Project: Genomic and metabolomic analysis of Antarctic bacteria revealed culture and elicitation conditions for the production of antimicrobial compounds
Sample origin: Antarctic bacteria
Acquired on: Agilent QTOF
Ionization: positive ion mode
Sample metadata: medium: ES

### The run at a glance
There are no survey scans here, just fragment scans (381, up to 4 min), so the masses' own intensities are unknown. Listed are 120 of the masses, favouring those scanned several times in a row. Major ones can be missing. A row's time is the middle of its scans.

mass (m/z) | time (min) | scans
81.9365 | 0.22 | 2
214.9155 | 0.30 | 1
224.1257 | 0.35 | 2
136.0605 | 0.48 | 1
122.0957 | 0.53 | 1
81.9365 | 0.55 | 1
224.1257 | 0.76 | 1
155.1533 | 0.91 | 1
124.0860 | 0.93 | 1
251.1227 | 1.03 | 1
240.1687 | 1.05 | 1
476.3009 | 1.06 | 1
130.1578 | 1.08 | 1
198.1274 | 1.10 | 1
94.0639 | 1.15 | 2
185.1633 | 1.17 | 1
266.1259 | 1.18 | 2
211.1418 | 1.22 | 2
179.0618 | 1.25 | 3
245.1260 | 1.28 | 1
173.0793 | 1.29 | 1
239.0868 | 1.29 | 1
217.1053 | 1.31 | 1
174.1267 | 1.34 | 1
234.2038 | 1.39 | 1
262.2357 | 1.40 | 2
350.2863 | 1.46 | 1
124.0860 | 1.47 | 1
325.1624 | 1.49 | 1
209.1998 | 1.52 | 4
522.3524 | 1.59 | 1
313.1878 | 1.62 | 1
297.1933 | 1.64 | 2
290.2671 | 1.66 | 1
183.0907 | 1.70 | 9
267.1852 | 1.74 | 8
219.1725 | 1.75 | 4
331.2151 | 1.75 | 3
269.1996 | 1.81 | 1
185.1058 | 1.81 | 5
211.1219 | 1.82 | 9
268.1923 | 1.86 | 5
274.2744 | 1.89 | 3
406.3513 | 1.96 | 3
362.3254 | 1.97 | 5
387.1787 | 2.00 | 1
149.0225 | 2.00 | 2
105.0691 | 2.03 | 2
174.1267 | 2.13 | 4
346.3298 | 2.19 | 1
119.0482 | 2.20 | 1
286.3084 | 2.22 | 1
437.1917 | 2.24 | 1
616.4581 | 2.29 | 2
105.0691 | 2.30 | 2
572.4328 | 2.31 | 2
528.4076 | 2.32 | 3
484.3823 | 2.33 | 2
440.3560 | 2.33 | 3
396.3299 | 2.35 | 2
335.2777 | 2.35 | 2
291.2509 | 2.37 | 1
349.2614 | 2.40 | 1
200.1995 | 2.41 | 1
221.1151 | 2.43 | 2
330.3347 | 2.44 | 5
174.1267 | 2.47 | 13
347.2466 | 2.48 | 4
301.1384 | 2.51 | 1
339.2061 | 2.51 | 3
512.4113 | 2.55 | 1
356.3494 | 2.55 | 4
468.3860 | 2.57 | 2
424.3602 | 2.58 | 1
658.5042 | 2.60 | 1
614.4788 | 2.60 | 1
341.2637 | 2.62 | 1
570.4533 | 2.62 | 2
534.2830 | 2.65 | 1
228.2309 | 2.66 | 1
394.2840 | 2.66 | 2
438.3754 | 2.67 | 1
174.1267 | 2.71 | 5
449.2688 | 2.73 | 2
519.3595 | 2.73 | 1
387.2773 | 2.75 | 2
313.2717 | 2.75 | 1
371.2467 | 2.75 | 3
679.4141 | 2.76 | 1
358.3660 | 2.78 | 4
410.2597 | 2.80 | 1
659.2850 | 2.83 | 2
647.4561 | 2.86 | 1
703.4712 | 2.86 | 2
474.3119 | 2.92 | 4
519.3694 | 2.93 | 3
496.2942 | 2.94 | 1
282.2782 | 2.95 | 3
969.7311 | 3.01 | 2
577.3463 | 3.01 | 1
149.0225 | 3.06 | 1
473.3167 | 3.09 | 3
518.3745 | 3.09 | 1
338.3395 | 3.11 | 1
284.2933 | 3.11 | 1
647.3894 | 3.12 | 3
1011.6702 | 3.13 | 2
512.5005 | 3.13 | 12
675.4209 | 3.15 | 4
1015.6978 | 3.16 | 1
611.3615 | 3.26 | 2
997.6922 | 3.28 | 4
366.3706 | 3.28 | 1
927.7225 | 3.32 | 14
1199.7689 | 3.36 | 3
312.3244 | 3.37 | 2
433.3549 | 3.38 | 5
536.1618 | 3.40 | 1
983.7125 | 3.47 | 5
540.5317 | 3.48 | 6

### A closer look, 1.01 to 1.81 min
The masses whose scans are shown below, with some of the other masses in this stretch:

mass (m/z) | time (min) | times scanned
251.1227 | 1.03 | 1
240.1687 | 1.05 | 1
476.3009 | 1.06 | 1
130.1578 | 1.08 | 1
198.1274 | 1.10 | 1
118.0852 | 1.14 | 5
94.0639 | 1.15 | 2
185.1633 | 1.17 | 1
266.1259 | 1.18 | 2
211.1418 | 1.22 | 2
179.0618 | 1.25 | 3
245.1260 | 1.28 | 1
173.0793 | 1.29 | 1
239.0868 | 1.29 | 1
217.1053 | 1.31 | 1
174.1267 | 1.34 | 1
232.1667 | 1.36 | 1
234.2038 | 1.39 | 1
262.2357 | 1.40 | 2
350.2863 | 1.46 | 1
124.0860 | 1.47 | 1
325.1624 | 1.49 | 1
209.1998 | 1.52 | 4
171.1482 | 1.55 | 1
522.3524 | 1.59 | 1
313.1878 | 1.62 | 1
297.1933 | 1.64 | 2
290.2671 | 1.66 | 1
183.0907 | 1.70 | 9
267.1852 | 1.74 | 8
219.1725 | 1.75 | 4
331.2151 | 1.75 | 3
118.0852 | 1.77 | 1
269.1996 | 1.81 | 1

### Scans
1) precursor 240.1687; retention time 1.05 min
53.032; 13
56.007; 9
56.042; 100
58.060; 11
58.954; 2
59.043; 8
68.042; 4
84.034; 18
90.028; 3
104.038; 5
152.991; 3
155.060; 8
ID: Tentative composition C12H22N3O2+. This scan alone may not settle the call. Some main peaks are unassigned, so the spectrum may be mixed.

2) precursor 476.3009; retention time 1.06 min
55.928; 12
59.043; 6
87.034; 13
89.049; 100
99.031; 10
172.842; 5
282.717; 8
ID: Tentative composition C20H46NO11+. This scan alone may not settle the call.

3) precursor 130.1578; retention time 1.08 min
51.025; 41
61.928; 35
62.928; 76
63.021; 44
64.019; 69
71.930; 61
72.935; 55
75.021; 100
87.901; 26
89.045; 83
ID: Ion formula C8H20N+; adduct and structure open. This scan alone may not settle the call. Some main peaks are unassigned, so the spectrum may be mixed.

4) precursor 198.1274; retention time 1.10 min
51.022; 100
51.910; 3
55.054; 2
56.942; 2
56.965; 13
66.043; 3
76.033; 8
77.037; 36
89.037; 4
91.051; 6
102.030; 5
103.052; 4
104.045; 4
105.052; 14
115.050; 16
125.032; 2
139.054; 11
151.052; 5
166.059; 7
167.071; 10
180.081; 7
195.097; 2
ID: Tentative composition C14H16N+. The call may need more than this one scan. Estimated probability 0.62.
Annotated peaks: 51.022 = C4H3+; 139.054 = C11H7+ (loss of C3H9N)

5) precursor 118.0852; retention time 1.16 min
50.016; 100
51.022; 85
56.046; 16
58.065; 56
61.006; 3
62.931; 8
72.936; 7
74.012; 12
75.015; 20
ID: Tentative composition C5H12NO2+. Estimated probability 0.67.
Annotated peaks: 51.022 = C4H3+; 58.065 = C3H8N+ (loss of C2H4O2)

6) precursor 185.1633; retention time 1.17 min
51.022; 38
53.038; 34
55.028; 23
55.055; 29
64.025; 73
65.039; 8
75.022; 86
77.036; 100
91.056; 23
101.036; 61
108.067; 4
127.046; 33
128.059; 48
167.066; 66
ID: Tentative composition C10H21N2O+. This scan alone may not settle the call. Some main peaks are unassigned, so the spectrum may be mixed.

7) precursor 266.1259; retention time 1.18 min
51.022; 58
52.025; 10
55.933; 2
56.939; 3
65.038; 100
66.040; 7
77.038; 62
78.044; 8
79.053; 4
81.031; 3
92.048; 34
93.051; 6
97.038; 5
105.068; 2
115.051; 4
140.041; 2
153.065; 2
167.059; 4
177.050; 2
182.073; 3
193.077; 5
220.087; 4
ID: Ion C16H16N3O+, likely [M+H]+ of C16H15N3O; structure open. Estimated probability 0.73.
Annotated peaks: 51.022 = C4H3+; 65.038 = C5H5+; 77.038 = C6H5+; 92.048 = C6H6N+; 97.038 = C4H5N2O+; 220.087 = C14H10N3+ (loss of C2H6O)

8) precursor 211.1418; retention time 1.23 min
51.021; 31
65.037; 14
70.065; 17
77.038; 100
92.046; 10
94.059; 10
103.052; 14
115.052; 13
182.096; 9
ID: Ion C11H19N2O2+, likely [M+H]+ of C11H18N2O2; structure open. Estimated probability 0.91. Likely class: Carboxylic acids and derivatives. This scan alone may not settle the call.
Candidates for C11H18N2O2 [M+H]+, with the chance of each: 0.47 Cyclo(proline-leucine), CC(C)CC1NC(=O)C2CCCN2C1=O; 0.53 none of these
Annotated peaks: 65.037 = C5H5+; 70.065 = C4H8N+; 77.038 = C6H5+

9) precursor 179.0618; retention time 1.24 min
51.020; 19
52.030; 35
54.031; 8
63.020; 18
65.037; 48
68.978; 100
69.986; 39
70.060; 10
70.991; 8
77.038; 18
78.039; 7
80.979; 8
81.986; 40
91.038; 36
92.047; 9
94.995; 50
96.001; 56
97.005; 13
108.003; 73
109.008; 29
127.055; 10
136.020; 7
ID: Tentatively N,N-dimethyl-1,3-benzothiazol-2-amine, CN(C)c1nc2ccccc2s1 (C9H10N2S, [M+H]+). Estimated probability 0.61.
Candidates for C9H10N2S [M+H]+, with the chance of each: 0.61 N,N-dimethyl-1,3-benzothiazol-2-amine, CN(C)c1nc2ccccc2s1; 0.39 none of these
Annotated peaks: 65.037 = C5H5+; 68.978 = C3HS+; 77.038 = C6H5+; 80.979 = C4HS+ (loss of C5H10N2); 94.995 = C5H3S+ (loss of C4H8N2); 136.020 = C7H6NS+ (loss of C2H5N)

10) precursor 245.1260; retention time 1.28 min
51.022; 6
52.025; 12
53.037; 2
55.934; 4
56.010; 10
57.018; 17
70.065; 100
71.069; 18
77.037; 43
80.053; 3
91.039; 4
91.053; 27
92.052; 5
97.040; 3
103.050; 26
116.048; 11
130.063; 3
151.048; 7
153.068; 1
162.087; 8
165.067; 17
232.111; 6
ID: [M+H]+ of C14H16N2O2; a weak lead is cyclo(L-Phe-D-Pro), O=C1NC(Cc2ccccc2)C(=O)N2CCCC12 or something close to it. Estimated probability 0.68.
Annotated peaks: 51.022 = C4H3+; 70.065 = C4H8N+; 77.037 = C6H5+; 91.053 = C7H7+; 103.050 = C3H7N2O2+; 116.048 = C8H6N+; 165.067 = C8H9N2O2+ (loss of C6H8)

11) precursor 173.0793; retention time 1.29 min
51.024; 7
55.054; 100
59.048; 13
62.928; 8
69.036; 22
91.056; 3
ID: Tentative composition C8H13O4+. This scan alone may not settle the call. Estimated probability 0.67.
Annotated peaks: 51.024 = C4H3+; 55.054 = C4H7+; 59.048 = C3H7O+

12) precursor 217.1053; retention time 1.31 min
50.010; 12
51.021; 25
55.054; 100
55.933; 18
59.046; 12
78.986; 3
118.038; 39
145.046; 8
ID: Precursor loses C6H10O5 to 55.054. By mass alone: 55.054 C4H7+. No formula scored well. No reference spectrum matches.

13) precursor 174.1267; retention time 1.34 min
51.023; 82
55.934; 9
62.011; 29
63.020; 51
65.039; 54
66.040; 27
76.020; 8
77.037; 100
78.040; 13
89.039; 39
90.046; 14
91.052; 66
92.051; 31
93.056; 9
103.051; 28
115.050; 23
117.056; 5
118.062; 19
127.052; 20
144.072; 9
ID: Ion formula C12H16N+; adduct and structure open. This scan alone may not settle the call. Some main peaks are unassigned, so the spectrum may be mixed.

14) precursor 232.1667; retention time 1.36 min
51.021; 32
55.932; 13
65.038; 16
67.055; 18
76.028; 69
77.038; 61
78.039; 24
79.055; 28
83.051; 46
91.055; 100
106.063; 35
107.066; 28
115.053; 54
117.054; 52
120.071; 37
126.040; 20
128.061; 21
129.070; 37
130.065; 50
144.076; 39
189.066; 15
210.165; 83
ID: By mass alone: 117.054 C5H9O3+, 79.055 C6H7+, 67.055 C5H7+. No formula scored well. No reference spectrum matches.

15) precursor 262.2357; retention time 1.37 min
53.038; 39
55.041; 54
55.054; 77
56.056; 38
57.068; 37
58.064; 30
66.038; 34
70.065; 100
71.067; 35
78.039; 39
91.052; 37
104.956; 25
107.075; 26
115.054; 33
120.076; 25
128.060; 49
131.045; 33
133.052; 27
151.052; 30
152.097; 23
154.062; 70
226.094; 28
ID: Tentative composition C14H32NO3+. This scan alone may not settle the call. Some main peaks are unassigned, so the spectrum may be mixed.

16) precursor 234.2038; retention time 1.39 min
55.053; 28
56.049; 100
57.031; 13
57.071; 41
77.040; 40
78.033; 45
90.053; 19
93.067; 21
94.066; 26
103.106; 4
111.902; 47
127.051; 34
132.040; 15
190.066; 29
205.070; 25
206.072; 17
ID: Tentative composition C12H28NO3+. This scan alone may not settle the call. Some main peaks are unassigned, so the spectrum may be mixed.

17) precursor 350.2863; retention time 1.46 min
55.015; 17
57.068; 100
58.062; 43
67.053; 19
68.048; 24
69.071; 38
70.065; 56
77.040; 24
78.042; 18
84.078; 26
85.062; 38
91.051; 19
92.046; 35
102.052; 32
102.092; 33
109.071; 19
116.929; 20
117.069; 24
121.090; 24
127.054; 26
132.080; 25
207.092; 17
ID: By mass alone: 132.080 C9H10N+, 127.054 C10H7+, 70.065 C4H8N+, 69.071 C5H9+, 57.068 C4H9+. Possible markers: 70.065 (proline immonium). No formula scored well. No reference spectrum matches.

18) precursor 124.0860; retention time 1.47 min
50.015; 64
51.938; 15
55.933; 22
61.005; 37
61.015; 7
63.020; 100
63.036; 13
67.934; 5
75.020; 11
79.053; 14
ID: Reads as inorganic or metal-containing ion. This scan alone may not settle the call. Estimated probability 0.74.

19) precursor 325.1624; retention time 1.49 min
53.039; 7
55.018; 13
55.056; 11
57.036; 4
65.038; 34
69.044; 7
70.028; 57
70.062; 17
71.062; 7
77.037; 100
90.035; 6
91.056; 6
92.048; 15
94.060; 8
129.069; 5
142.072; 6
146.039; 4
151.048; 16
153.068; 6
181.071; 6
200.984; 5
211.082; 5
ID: Tentative composition C18H21N4O2+. This scan alone may not settle the call. Estimated probability 0.64.
Annotated peaks: 53.039 = C4H5+; 55.018 = C3H3O+; 65.038 = C5H5+; 69.044 = C3H5N2+; 70.028 = C3H4NO+; 71.062 = C3H7N2+; 77.037 = C6H5+; 91.056 = C7H7+; 92.048 = C6H6N+; 129.069 = C10H9+; 153.068 = C12H9+; 181.071 = C7H9N4O2+

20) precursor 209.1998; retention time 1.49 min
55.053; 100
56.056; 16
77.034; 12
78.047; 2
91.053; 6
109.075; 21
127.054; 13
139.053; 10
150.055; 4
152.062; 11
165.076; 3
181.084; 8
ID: Tentative composition C13H25N2+. Estimated probability 0.78.
Annotated peaks: 55.053 = C4H7+; 91.053 = C7H7+; 109.075 = C6H9N2+

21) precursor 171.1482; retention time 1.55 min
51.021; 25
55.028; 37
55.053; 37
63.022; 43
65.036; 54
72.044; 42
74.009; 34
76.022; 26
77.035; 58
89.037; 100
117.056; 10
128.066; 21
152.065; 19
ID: Ion C9H19N2O+, likely [M+H]+ of C9H18N2O; structure open. This scan alone may not settle the call. Estimated probability 0.87.
Annotated peaks: 51.021 = C4H3+; 55.028 = C2H3N2+; 55.053 = C4H7+; 63.022 = C5H3+; 72.044 = C3H6NO+ (loss of C6H13N); 89.037 = C7H5+

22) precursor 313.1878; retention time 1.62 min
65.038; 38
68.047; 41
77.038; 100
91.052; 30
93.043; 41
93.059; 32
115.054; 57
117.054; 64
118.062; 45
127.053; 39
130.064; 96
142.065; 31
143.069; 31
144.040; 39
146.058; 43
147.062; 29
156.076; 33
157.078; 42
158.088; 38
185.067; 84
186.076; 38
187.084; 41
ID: Tentative composition C19H25N2O2+. Some main peaks are unassigned, so the spectrum may be mixed.

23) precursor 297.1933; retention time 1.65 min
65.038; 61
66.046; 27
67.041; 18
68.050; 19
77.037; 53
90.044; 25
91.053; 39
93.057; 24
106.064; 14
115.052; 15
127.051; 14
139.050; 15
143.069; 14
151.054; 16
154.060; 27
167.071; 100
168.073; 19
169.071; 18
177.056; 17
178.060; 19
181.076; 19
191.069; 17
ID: Tentative composition C19H25N2O+. This scan alone may not settle the call. Some main peaks are unassigned, so the spectrum may be mixed.

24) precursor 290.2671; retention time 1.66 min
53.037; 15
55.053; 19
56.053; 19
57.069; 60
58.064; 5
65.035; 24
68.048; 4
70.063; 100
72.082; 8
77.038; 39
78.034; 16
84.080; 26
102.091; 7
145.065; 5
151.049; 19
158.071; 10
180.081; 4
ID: Tentative composition C16H36NO3+.

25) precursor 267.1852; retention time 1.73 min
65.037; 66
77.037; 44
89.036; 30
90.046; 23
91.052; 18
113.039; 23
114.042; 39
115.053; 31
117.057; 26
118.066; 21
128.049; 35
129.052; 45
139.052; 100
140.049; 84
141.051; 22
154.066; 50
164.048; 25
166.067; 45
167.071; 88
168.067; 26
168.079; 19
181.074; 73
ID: Reads as calcium adduct ion (CaC14H29NO+). Estimated probability 0.55.

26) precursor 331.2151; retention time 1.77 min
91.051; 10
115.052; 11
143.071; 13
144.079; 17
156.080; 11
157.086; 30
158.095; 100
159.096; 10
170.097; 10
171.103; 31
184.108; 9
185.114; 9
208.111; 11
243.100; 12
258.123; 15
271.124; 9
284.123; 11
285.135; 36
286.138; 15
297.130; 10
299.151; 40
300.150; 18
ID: Tentatively CN1C(=CC2=[N+](C)c3ccccc3C2(C)C)C(C)(C)c2ccccc21 (C23H27N2, [M]+). Estimated probability 0.59.
Candidates for C23H27N2 [M]+, with the chance of each: 0.59 CN1C(=CC2=[N+](C)c3ccccc3C2(C)C)C(C)(C)c2ccccc21; 0.41 none of these
Annotated peaks: 115.052 = C9H7+; 144.079 = C10H10N+; 156.080 = C11H10N+; 158.095 = C11H12N+; 170.097 = C12H12N+; 208.111 = C15H14N+

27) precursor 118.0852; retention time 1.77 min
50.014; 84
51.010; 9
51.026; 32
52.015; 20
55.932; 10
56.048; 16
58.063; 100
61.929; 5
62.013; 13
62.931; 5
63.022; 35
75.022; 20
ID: Tentative composition C5H12NO2+. Estimated probability 0.67.
Annotated peaks: 56.048 = C3H6N+ (loss of C2H6O2); 58.063 = C3H8N+ (loss of C2H4O2)

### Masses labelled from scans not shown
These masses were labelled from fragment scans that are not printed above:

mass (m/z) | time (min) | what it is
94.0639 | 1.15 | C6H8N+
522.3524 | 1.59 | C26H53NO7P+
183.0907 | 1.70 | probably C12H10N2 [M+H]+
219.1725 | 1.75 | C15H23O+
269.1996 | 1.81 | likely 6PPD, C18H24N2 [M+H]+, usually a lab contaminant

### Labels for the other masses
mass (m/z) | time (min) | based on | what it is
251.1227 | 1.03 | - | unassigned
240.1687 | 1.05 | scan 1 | tentatively C12H22N3O2+ (the spectrum may be mixed)
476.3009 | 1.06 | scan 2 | tentatively C20H46NO11+
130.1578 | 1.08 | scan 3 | probably C8H20N+ (the spectrum may be mixed)
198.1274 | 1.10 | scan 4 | tentatively C14H16N+
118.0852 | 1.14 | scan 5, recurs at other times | tentatively C5H12NO2+ (perhaps background, or a peak's tail)
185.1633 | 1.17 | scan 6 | tentatively C10H21N2O+ (the spectrum may be mixed)
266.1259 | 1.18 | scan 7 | probably C16H15N3O [M+H]+
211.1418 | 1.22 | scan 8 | probably C11H18N2O2 [M+H]+
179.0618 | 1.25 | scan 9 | tentatively N,N-dimethyl-1,3-benzothiazol-2-amine, C9H10N2S [M+H]+, usually a lab contaminant
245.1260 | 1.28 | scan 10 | tentatively cyclo(L-Phe-D-Pro) or an isomer, C14H16N2O2 [M+H]+
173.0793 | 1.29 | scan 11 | tentatively C8H13O4+
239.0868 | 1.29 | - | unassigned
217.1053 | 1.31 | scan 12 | unassigned
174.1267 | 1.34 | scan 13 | probably C12H16N+ (the spectrum may be mixed)
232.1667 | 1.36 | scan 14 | unassigned
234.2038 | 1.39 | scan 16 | tentatively C12H28NO3+ (the spectrum may be mixed)
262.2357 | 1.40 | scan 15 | tentatively C14H32NO3+ (the spectrum may be mixed)
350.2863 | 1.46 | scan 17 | unassigned
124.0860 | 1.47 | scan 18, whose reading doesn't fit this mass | unassigned
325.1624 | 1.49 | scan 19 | tentatively C18H21N4O2+
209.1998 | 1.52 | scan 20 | tentatively C13H25N2+
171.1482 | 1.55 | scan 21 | probably C9H18N2O [M+H]+
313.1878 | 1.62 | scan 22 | tentatively C19H25N2O2+ (the spectrum may be mixed)
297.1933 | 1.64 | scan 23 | tentatively C19H25N2O+ (the spectrum may be mixed)
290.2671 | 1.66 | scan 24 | tentatively C16H36NO3+
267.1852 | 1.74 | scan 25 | probably a calcium adduct ion
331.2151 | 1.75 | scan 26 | tentatively CN1C(=CC2=[N+](C)c3ccccc3C2(C)C)C(C)(C)c2ccccc21, C23H27N2 [M]+, usually a lab contaminant
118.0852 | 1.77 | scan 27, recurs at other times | tentatively C5H12NO2+ (perhaps background, or a peak's tail)